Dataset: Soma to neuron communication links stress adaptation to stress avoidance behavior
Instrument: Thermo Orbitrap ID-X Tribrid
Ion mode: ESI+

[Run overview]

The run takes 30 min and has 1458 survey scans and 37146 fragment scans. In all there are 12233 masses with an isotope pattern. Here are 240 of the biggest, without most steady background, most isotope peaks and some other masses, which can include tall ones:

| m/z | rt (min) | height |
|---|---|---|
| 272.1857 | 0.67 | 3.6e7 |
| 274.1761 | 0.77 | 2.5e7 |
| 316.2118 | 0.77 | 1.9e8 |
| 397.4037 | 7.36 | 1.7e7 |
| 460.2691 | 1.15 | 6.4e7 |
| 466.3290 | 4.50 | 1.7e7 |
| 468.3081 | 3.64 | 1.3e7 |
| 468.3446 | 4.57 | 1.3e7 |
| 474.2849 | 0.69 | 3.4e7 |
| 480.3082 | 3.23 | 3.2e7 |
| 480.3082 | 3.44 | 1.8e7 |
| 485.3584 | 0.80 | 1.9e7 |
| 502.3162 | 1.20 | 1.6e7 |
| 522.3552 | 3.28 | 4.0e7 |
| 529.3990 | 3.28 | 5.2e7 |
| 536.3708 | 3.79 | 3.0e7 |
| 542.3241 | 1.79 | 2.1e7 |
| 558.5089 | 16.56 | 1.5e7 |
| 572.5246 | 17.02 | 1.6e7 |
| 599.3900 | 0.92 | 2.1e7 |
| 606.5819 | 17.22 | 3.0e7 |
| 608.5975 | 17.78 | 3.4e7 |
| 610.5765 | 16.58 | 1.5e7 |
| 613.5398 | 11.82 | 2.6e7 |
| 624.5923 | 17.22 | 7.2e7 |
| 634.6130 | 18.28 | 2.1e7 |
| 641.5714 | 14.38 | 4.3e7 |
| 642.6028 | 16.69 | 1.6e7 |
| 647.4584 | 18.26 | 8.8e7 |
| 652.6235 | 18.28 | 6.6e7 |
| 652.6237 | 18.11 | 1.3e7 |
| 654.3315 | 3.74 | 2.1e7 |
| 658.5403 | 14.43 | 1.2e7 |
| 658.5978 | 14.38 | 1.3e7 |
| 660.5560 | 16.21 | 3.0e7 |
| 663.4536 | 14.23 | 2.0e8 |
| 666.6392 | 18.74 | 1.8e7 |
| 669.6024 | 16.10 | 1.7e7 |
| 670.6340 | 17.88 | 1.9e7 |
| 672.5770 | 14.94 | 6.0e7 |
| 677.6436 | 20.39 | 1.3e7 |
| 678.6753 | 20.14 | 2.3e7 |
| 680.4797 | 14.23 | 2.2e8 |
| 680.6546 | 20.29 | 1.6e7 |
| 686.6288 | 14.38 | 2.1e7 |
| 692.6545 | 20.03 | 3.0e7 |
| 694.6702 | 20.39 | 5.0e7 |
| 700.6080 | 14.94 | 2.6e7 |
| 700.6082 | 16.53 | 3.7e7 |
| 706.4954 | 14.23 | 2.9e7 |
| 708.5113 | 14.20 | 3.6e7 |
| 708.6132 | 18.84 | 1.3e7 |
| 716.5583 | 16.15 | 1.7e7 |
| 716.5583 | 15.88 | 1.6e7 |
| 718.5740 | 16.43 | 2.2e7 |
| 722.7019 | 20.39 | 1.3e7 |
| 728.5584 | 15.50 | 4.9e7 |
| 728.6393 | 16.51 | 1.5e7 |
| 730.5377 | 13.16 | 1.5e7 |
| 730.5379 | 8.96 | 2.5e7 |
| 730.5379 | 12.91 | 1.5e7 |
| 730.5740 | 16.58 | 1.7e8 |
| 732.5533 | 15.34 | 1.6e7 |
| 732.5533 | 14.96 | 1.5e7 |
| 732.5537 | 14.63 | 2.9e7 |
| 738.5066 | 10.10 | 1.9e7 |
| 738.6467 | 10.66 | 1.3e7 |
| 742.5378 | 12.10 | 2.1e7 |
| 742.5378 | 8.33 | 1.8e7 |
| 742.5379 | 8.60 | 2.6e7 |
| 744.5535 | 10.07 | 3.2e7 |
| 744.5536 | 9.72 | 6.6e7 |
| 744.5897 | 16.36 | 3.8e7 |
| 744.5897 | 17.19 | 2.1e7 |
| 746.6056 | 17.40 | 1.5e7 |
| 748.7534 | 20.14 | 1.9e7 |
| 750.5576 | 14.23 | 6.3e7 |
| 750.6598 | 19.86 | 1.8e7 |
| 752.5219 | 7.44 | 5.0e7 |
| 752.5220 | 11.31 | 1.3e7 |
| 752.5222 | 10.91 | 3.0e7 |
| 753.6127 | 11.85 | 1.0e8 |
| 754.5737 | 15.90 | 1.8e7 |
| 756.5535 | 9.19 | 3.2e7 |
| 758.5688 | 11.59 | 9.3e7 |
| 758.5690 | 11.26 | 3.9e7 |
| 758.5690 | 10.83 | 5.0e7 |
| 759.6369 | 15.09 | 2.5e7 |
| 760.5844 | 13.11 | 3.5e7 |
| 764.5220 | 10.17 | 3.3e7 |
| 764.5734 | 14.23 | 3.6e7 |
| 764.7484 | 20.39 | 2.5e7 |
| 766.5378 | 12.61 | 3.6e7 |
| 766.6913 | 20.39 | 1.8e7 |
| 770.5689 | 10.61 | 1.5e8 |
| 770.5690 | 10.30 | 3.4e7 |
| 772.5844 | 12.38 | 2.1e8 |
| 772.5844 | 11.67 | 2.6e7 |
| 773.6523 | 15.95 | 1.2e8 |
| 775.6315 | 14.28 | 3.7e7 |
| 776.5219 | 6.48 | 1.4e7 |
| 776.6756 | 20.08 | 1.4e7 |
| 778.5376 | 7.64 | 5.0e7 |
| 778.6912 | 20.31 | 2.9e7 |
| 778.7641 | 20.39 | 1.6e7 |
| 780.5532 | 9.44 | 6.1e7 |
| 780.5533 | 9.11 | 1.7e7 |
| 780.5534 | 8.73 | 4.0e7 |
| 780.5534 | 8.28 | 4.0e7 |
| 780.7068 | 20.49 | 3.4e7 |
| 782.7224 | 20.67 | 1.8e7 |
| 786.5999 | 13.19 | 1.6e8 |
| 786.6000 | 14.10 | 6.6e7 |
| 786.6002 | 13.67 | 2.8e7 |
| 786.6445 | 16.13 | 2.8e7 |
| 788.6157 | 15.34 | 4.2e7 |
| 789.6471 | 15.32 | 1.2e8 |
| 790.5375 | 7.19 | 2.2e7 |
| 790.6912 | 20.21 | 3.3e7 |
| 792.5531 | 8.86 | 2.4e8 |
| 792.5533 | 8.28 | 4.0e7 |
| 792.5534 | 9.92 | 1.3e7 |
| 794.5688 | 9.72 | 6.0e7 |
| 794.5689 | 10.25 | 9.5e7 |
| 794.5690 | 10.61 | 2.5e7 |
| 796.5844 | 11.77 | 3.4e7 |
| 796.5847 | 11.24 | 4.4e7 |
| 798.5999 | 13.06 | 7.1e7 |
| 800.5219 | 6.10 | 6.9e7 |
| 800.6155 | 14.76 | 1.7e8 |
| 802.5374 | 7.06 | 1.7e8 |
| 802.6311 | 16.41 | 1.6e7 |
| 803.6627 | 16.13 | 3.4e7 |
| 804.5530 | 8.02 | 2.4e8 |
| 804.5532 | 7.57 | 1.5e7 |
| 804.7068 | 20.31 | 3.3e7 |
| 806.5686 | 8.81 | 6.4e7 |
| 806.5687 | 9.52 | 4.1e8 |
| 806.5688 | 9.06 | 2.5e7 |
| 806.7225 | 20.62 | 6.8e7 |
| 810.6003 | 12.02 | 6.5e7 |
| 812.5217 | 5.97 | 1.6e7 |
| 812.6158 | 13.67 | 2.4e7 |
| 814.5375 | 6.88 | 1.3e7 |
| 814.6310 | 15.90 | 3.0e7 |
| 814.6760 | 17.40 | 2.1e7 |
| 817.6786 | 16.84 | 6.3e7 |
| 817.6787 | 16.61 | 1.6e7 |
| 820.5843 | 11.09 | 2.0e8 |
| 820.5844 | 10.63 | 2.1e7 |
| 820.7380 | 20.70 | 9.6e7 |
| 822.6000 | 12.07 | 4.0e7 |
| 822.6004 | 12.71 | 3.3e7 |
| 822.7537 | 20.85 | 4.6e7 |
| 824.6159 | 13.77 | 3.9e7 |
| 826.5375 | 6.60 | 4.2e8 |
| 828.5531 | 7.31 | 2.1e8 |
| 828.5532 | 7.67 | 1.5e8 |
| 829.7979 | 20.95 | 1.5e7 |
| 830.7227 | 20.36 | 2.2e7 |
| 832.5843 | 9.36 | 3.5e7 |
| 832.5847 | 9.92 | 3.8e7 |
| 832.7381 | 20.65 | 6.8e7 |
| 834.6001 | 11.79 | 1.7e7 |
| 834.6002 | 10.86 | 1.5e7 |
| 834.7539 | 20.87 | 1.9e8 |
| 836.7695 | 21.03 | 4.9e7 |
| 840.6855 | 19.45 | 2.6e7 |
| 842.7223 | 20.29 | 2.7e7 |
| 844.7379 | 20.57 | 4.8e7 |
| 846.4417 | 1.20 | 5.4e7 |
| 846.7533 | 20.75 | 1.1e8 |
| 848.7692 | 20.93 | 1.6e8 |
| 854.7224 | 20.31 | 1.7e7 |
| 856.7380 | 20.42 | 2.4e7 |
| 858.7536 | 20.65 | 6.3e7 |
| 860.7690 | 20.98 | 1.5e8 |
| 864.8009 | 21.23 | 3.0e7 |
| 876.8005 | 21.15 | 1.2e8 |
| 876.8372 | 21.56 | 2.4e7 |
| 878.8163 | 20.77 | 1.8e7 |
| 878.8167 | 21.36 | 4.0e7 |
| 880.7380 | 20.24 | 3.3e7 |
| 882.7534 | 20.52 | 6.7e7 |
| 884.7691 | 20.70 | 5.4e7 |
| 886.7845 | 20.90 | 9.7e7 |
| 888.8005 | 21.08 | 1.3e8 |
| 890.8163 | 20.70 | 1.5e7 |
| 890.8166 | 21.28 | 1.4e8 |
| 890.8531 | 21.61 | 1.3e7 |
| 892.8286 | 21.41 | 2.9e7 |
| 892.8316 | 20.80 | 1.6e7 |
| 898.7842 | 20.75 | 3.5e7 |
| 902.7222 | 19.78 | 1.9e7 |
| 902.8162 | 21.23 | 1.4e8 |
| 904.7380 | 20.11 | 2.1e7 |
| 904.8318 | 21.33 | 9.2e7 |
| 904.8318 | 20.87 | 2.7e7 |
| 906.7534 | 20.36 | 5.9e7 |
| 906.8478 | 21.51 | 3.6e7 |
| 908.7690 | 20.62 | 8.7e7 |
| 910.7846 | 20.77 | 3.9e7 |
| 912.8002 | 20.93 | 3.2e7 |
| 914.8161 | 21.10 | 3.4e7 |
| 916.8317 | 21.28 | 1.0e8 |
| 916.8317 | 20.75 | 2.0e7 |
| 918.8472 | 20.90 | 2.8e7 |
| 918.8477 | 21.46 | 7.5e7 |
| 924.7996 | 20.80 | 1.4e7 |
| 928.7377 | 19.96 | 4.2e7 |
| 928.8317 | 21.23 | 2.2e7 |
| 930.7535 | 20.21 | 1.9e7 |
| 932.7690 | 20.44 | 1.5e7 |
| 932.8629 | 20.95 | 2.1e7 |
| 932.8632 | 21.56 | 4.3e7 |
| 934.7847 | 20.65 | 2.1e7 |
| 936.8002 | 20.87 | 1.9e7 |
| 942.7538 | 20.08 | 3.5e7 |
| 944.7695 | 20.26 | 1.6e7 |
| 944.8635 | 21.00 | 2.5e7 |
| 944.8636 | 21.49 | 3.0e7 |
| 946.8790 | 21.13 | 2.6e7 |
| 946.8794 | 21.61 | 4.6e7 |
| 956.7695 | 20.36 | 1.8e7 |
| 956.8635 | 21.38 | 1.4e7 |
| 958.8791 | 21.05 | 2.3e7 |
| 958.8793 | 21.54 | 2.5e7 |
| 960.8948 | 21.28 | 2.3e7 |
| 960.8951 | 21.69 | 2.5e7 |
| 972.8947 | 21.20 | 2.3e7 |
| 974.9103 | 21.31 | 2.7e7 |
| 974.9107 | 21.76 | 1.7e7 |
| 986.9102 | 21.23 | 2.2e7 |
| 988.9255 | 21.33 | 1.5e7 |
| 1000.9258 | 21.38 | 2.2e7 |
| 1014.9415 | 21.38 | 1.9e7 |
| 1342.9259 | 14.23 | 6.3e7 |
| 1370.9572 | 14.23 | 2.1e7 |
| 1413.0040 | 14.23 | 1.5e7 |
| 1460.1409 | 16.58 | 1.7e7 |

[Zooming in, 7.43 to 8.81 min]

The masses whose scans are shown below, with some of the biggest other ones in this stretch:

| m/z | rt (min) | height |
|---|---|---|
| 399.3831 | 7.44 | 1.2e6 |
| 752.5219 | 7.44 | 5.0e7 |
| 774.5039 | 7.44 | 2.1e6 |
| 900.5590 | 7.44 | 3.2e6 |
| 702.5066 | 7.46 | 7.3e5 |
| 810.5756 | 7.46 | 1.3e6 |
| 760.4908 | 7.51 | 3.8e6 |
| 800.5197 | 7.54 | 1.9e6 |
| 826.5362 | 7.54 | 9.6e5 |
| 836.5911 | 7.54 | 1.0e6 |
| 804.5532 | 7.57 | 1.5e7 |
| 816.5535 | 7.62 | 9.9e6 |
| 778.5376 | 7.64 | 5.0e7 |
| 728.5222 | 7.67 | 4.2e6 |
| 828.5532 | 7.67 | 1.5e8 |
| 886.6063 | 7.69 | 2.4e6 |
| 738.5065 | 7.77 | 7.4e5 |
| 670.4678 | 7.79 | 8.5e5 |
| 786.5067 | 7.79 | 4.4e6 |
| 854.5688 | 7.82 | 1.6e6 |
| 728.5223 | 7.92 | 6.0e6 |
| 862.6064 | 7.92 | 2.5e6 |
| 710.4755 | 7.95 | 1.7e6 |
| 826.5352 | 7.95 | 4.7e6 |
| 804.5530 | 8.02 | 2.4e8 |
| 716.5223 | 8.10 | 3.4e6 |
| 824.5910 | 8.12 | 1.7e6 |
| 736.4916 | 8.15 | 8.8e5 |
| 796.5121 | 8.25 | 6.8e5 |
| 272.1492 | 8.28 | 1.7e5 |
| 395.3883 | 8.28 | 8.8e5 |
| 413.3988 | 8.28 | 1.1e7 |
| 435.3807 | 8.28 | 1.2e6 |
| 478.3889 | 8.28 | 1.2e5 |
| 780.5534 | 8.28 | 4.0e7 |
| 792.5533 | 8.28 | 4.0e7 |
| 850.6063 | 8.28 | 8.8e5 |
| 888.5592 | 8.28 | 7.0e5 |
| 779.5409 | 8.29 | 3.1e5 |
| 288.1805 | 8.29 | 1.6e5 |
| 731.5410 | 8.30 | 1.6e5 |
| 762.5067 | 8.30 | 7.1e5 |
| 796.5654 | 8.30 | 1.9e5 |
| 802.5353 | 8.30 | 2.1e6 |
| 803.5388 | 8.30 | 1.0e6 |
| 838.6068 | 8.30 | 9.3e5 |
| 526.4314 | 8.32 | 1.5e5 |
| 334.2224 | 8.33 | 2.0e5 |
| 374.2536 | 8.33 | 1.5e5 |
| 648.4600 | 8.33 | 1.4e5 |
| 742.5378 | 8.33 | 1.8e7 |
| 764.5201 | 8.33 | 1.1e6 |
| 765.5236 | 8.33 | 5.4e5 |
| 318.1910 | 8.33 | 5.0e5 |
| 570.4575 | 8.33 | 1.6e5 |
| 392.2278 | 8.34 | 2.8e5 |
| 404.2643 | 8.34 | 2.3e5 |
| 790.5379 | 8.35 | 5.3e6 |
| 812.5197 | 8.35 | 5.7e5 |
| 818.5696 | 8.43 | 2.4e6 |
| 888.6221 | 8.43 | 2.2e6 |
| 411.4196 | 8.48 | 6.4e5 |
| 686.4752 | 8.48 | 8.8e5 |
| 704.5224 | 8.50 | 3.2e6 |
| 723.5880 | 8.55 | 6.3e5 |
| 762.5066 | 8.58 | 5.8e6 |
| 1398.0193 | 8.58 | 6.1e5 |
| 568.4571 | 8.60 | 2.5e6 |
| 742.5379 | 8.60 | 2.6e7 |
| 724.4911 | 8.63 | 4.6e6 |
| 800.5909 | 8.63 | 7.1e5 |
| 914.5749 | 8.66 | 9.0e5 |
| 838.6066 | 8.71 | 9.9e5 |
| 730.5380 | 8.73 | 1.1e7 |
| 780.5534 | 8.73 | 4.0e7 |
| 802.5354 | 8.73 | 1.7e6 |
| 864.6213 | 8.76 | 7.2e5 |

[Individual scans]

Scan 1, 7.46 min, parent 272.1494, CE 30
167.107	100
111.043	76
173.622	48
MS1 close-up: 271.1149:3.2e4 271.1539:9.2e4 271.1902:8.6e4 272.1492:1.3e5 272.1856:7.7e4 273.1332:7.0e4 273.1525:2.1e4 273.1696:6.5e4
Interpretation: Likely formula C13H18O5 ([M+NH4]+, ion C13H22NO5+). A better scan would help confirm this.
Fragment ions:
111.043 = C6H7O2+
167.107 = C10H15O2+

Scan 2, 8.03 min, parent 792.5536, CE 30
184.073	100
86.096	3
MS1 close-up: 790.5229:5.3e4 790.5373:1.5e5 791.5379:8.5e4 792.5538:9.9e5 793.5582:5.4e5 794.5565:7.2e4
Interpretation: Tentative composition C45H79NO8P+.
Fragment ions:
184.073 = C5H15NO4P+

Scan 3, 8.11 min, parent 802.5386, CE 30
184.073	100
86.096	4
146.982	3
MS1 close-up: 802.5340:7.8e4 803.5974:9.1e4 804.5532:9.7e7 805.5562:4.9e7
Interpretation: Tentative composition C46H77NO8P+. A better scan would help confirm this.
Fragment ions:
184.073 = C5H15NO4P+

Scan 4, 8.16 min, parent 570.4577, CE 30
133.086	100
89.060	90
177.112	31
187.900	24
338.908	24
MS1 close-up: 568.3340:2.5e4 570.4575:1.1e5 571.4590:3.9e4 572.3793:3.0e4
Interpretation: Likely formula C29H60O9 ([M+NH4]+, ion C29H64NO9+). Class: Organooxygen compounds. A better scan would help confirm this.
Fragment ions:
89.060 = C4H9O2+
133.086 = C6H13O3+
177.112 = C8H17O4+
Possible structures for C29H60O9 [M+NH4]+ (probability):
CCCCCCCCCCCCCOCCOCCOCCOCCOCCOCCOCCOCCO, p=29%
CC(C)CCCCCCCCCCOCCOCCOCCOCCOCCOCCOCCOCCO, p=4%
CCCCCCCCCCCCOCC(C)OCCOCCOCCOCCOCCOCCOCCO, p=3%
none of these, p=64%

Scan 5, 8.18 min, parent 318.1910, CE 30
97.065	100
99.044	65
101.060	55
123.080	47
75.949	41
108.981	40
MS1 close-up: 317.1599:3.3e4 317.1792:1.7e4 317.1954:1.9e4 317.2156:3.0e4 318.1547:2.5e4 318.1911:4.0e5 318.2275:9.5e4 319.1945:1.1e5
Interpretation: Tentative composition C15H28NO6+. A better scan would help confirm this.
Fragment ions:
97.065 = C6H9O+
99.044 = C5H7O2+
101.060 = C5H9O2+
123.080 = C8H11O+

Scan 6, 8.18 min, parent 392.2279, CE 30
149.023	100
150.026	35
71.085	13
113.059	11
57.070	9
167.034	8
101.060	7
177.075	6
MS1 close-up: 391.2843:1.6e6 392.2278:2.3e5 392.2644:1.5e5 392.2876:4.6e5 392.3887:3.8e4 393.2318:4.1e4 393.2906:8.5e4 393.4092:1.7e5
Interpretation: Tentative composition C18H34NO8+. This ion alone may not settle the call. The spectrum may be mixed.
Fragment ions:
57.070 = C4H9+
71.085 = C5H11+
101.060 = C5H9O2+
113.059 = C6H9O2+
149.023 = C8H5O3+
167.034 = C8H7O4+
177.075 = C7H13O5+

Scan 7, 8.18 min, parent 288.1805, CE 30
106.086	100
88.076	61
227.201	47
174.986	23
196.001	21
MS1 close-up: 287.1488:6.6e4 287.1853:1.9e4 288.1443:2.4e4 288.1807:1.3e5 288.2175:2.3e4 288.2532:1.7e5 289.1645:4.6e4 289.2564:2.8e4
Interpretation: Tentative composition C14H26NO5+. A better scan would help confirm this. The spectrum may be mixed.
Fragment ions:
88.076 = C4H10NO+
106.086 = C4H12NO2+

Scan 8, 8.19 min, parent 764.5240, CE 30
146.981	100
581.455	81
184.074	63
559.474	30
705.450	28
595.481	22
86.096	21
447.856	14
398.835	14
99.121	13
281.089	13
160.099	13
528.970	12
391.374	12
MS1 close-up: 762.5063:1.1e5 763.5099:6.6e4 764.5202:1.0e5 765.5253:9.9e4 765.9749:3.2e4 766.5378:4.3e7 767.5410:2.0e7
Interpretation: The ion is C43H75NO8P+. A better scan would help confirm this.

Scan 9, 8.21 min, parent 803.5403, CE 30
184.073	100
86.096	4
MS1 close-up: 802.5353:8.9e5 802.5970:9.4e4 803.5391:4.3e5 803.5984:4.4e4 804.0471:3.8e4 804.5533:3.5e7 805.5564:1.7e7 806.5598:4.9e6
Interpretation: The ion is C44H78NNaO8P+. Class: Glycerophospholipids. The selected precursor is its M+1 isotope peak.

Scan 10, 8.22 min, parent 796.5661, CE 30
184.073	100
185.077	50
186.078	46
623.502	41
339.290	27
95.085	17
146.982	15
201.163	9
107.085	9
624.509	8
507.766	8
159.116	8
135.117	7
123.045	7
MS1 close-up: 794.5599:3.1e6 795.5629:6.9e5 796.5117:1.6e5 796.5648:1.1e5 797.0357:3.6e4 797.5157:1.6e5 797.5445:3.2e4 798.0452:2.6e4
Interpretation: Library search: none. No formula scored well. Low-mass fragments fit 159.116 C12H15+, 135.117 C10H15+, 107.085 C8H11+, 95.085 C7H11+. The spectrum may be mixed.

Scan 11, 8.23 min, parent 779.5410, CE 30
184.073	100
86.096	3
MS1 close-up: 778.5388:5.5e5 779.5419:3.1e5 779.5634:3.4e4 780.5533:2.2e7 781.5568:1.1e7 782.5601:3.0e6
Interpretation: Likely the lipid PC 36:6 (C44H76NO8P, [M+H]+). The selected precursor is its M+1 isotope peak.

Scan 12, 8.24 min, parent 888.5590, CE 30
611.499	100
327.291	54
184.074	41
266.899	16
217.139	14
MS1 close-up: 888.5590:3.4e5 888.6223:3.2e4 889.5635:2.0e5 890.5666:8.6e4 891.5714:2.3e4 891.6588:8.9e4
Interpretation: Tentative composition C46H83NO13P+. Class: Glycerophospholipids.
Fragment ions:
184.074 = C5H15NO4P+
327.291 = C23H37N+•
611.499 = C33H72O7P+

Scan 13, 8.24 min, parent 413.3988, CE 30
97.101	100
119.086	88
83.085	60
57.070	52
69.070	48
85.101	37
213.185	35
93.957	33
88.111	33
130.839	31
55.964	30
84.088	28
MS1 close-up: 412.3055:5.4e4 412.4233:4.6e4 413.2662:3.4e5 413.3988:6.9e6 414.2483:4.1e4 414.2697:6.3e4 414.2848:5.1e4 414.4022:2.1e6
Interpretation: Likely formula C26H52O3 ([M+H]+, ion C26H53O3+). A better scan would help confirm this.
Fragment ions:
57.070 = C4H9+
69.070 = C5H9+
83.085 = C6H11+
85.101 = C6H13+
97.101 = C7H13+
119.086 = C9H11+
213.185 = C13H25O2+

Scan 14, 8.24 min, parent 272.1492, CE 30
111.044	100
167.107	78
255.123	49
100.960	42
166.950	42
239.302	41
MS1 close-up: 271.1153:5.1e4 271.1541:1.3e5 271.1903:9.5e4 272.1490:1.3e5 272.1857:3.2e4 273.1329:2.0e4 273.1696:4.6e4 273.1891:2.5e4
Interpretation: Tentative composition C13H22NO5+.
Fragment ions:
111.044 = C6H7O2+
167.107 = C10H15O2+
255.123 = C13H19O5+ (loss of NH3)

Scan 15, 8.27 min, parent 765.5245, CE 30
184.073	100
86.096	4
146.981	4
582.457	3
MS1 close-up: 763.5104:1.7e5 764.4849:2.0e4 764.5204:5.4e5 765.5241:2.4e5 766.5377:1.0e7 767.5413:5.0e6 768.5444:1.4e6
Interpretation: The ion is C41H76NNaO8P+. Class: Glycerophospholipids. The selected precursor is its M+1 isotope peak.

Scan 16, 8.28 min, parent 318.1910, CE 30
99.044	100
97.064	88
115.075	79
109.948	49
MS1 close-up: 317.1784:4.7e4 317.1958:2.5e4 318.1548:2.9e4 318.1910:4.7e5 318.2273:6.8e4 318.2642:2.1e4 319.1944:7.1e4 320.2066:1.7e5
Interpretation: Tentative composition C15H28NO6+.
Fragment ions:
97.064 = C6H9O+
99.044 = C5H7O2+
115.075 = C6H11O2+

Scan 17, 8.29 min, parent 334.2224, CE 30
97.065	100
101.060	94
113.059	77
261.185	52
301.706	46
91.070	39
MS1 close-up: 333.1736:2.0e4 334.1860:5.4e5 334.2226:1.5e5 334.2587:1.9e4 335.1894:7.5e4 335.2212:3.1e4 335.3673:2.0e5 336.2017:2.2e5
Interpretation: Tentative composition C16H32NO6+. The spectrum may be mixed.
Fragment ions:
97.065 = C6H9O+
101.060 = C5H9O2+
113.059 = C6H9O2+

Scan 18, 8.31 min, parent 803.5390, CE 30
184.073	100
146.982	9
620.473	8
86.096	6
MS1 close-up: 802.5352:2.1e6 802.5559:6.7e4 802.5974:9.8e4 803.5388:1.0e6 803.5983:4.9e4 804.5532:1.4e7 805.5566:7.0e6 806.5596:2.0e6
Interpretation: The ion is C44H78NNaO8P+. Class: Glycerophospholipids. The selected precursor is its M+1 isotope peak.

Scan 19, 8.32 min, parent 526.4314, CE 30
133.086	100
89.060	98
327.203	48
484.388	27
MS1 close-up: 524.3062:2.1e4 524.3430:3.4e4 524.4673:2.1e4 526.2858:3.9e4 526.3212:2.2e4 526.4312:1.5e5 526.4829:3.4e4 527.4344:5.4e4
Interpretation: Likely formula C27H56O8 ([M+NH4]+, ion C27H60NO8+). A better scan would help confirm this.
Possible structures for C27H56O8 [M+NH4]+ (probability):
CCCCCCCCCCCCCOCCOCCOCCOCCOCCOCCOCCO, p=21%
CCCCCCCCCCCC(C)OCCOCCOCCOCCOCCOCCOCCO (in silico), p=5%
none of these, p=74%

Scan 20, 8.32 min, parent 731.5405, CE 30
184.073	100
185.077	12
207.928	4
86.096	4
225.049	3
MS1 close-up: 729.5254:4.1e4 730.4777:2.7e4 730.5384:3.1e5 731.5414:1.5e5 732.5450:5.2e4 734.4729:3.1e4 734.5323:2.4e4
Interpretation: Likely the lipid PC 32:2 (C40H76NO8P, [M+H]+). The selected precursor is its M+1 isotope peak.

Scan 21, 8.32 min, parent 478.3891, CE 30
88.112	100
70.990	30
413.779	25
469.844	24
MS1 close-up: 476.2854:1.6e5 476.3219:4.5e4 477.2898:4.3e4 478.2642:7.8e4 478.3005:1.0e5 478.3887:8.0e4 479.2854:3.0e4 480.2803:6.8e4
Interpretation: Tentative composition C29H52NO4+. Class: Steroids and steroid derivatives. The spectrum may be mixed.
Fragment ions:
88.112 = C5H14N+

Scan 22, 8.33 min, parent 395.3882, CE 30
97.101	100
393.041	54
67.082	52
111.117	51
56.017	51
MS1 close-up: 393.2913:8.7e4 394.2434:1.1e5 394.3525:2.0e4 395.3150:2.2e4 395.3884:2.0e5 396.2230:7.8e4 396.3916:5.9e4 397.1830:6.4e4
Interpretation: Comes out with scan 13, and the two masses fit one molecule, C26H52O3, as [M+H]+ there and [M+H-H2O]+ here. That would make the ion C26H51O2+.

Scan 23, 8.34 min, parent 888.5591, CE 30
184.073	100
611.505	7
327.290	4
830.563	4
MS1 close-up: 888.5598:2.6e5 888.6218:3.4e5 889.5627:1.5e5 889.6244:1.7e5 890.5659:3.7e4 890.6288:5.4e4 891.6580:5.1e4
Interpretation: Tentative composition C46H83NO13P+. A better scan would help confirm this. The spectrum may be mixed.
Fragment ions:
184.073 = C5H15NO4P+

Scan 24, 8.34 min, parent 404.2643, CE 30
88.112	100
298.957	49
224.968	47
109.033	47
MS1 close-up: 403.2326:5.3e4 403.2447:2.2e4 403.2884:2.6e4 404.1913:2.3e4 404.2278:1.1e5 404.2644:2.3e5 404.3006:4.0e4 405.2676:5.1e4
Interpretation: Tentative composition C20H38NO7+. This ion alone may not settle the call. Some main peaks are unassigned, so the spectrum may be mixed.

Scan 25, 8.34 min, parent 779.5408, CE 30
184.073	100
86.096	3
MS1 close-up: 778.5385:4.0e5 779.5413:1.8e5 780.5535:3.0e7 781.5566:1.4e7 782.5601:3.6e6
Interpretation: Likely the lipid PC 36:6 (C44H76NO8P, [M+H]+). The selected precursor is its M+1 isotope peak.

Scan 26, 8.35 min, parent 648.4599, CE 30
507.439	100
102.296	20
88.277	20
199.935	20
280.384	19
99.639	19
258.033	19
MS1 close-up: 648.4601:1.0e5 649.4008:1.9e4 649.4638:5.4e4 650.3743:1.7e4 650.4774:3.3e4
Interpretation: The ion is C34H67NO8P+.

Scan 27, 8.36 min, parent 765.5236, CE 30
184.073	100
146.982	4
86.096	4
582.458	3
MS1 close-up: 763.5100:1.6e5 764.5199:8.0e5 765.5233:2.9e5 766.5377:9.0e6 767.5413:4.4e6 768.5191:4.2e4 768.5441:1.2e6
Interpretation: The ion is C41H76NNaO8P+. Class: Glycerophospholipids. The selected precursor is its M+1 isotope peak.

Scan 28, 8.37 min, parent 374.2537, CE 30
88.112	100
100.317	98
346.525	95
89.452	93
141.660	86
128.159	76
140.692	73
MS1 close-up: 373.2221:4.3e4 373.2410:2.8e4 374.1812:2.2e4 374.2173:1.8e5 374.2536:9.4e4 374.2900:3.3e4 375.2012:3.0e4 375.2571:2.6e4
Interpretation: Tentative composition C19H36NO6+. A better scan would help confirm this. Some main peaks are unassigned, so the spectrum may be mixed. The spectrum may be mixed.

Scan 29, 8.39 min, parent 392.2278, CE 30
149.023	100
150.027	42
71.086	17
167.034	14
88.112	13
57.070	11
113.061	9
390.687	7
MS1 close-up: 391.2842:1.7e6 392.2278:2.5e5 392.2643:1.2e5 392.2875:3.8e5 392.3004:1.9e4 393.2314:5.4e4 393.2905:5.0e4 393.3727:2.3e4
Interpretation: Tentative composition C18H34NO8+. This ion alone may not settle the call. The spectrum may be mixed.
Fragment ions:
57.070 = C4H9+
71.086 = C5H11+
88.112 = C5H14N+
149.023 = C8H5O3+
167.034 = C8H7O4+

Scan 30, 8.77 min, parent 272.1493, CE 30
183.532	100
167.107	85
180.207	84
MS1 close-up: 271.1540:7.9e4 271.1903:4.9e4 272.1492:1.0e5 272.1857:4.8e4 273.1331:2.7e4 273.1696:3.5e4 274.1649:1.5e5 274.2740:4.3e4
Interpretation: The ion is C13H22NO5+. A better scan would help confirm this. Some main peaks are unassigned, so the spectrum may be mixed.

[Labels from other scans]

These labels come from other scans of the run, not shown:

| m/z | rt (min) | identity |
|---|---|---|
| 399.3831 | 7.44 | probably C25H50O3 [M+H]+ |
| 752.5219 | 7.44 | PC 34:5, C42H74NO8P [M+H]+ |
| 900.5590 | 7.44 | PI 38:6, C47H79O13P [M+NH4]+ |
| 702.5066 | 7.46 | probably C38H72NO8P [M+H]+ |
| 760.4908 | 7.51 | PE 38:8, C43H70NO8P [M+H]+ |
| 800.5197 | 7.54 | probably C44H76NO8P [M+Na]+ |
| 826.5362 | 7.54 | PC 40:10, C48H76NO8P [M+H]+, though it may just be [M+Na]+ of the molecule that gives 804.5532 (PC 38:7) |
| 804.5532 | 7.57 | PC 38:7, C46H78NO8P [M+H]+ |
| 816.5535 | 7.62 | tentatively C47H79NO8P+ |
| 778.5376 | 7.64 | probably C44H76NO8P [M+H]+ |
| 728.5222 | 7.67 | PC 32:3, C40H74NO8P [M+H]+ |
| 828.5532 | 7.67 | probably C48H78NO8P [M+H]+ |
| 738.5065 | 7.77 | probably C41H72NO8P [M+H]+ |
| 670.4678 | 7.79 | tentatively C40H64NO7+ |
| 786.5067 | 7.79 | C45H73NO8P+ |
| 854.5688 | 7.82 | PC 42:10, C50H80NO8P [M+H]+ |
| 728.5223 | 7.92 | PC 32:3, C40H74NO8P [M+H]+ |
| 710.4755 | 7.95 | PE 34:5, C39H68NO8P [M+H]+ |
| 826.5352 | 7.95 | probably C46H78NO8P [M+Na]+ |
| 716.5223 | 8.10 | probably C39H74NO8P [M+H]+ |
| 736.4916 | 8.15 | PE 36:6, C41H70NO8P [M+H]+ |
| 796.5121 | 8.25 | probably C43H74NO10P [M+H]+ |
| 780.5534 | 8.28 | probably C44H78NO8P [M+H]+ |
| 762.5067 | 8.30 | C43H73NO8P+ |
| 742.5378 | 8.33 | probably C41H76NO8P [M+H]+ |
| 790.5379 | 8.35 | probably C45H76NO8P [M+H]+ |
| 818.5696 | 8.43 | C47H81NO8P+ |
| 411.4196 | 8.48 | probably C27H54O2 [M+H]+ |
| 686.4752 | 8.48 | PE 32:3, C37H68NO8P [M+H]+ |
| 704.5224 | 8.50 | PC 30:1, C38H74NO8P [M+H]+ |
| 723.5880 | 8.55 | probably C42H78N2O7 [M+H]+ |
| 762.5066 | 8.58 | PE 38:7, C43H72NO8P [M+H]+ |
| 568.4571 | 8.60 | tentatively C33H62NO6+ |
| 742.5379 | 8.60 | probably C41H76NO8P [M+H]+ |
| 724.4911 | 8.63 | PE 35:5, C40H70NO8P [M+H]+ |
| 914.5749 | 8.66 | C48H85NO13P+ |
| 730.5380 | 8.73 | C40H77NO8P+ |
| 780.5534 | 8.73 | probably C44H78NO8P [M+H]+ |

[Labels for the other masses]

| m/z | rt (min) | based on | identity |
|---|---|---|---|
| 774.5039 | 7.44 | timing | probably [M+Na]+ of the molecule that gives 752.5219 (PC 34:5) |
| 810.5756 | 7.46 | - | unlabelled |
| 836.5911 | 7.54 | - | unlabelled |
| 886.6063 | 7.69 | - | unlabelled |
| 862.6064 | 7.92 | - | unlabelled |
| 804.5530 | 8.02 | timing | probably [M+H]+ of the molecule that gives 826.5352 (C46H78NO8P) |
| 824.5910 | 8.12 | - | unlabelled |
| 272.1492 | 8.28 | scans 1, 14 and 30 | probably C13H18O5 [M+NH4]+ |
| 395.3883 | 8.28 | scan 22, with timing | probably [M+H-H2O]+ of the molecule that gives 413.3988 (C26H52O3) |
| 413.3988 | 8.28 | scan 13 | probably C26H52O3 [M+H]+ |
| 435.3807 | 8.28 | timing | probably [M+Na]+ of the molecule that gives 413.3988 (C26H52O3) |
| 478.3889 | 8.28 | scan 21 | tentatively C29H52NO4+ (the spectrum may be mixed) |
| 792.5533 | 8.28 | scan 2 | tentatively C45H79NO8P+ |
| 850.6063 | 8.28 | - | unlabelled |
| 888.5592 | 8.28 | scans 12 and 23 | tentatively C46H83NO13P+ |
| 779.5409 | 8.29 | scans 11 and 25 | perhaps an isotope peak of C44H77NO8P+ |
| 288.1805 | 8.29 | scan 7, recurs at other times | tentatively C14H26NO5+ (the spectrum may be mixed) (perhaps background, or a peak's tail) |
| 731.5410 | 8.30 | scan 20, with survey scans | probably an isotope peak of 730.5384 |
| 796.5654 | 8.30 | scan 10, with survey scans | probably an isotope peak of 792.5533 |
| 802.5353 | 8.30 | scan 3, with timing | tentatively C46H77NO8P+, though it may just be [M+Na]+ of the molecule that gives 780.5534 (C44H78NO8P) |
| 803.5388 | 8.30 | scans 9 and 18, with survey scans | probably an isotope peak of 802.5353 |
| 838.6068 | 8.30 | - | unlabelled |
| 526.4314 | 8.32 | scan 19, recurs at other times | probably C27H56O8 [M+NH4]+ (perhaps background, or a peak's tail) |
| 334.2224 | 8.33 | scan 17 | tentatively C16H32NO6+ (the spectrum may be mixed) |
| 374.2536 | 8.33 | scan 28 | tentatively C19H36NO6+ (the spectrum may be mixed) |
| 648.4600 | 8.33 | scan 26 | probably C34H67NO8P+ |
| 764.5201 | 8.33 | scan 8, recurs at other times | probably C43H75NO8P+ (perhaps background, or a peak's tail) |
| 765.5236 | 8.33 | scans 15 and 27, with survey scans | probably an isotope peak of 764.5201 |
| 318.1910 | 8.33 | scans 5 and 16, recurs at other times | tentatively C15H28NO6+ (perhaps background, or a peak's tail) |
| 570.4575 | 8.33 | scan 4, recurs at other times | probably C29H60O9 [M+NH4]+ (perhaps background, or a peak's tail) |
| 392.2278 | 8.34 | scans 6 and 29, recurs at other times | tentatively C18H34NO8+ (the spectrum may be mixed) (perhaps background, or a peak's tail) |
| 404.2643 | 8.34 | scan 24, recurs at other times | tentatively C20H38NO7+ (the spectrum may be mixed) (perhaps background, or a peak's tail) |
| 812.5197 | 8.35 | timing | probably [M+Na]+ of the molecule that gives 790.5379 (C45H76NO8P) |
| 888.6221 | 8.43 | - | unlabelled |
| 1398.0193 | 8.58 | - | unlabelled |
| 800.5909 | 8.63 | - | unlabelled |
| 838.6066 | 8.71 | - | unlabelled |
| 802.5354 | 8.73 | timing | probably [M+Na]+ of the molecule that gives 780.5534 (C44H78NO8P) |
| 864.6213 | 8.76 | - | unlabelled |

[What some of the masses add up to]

- At 7.44 min, 2 masses probably come from one molecule, PC 34:5 (C42H74NO8P): 752.5219 [M+H]+ and 774.5039 [M+Na]+.
- At 7.95 min, 2 masses probably come from one molecule, C46H78NO8P: 826.5352 [M+Na]+ and 804.5530 [M+H]+.
- At 8.28 min, 3 masses probably come from one molecule, C26H52O3: 413.3988 [M+H]+, 435.3807 [M+Na]+ and 395.3883 [M+H-H2O]+.
- At 8.35 min, 2 masses probably come from one molecule, C45H76NO8P: 790.5379 [M+H]+ and 812.5197 [M+Na]+.
- At 8.73 min, 2 masses probably come from one molecule, C44H78NO8P: 780.5534 [M+H]+ and 802.5354 [M+Na]+.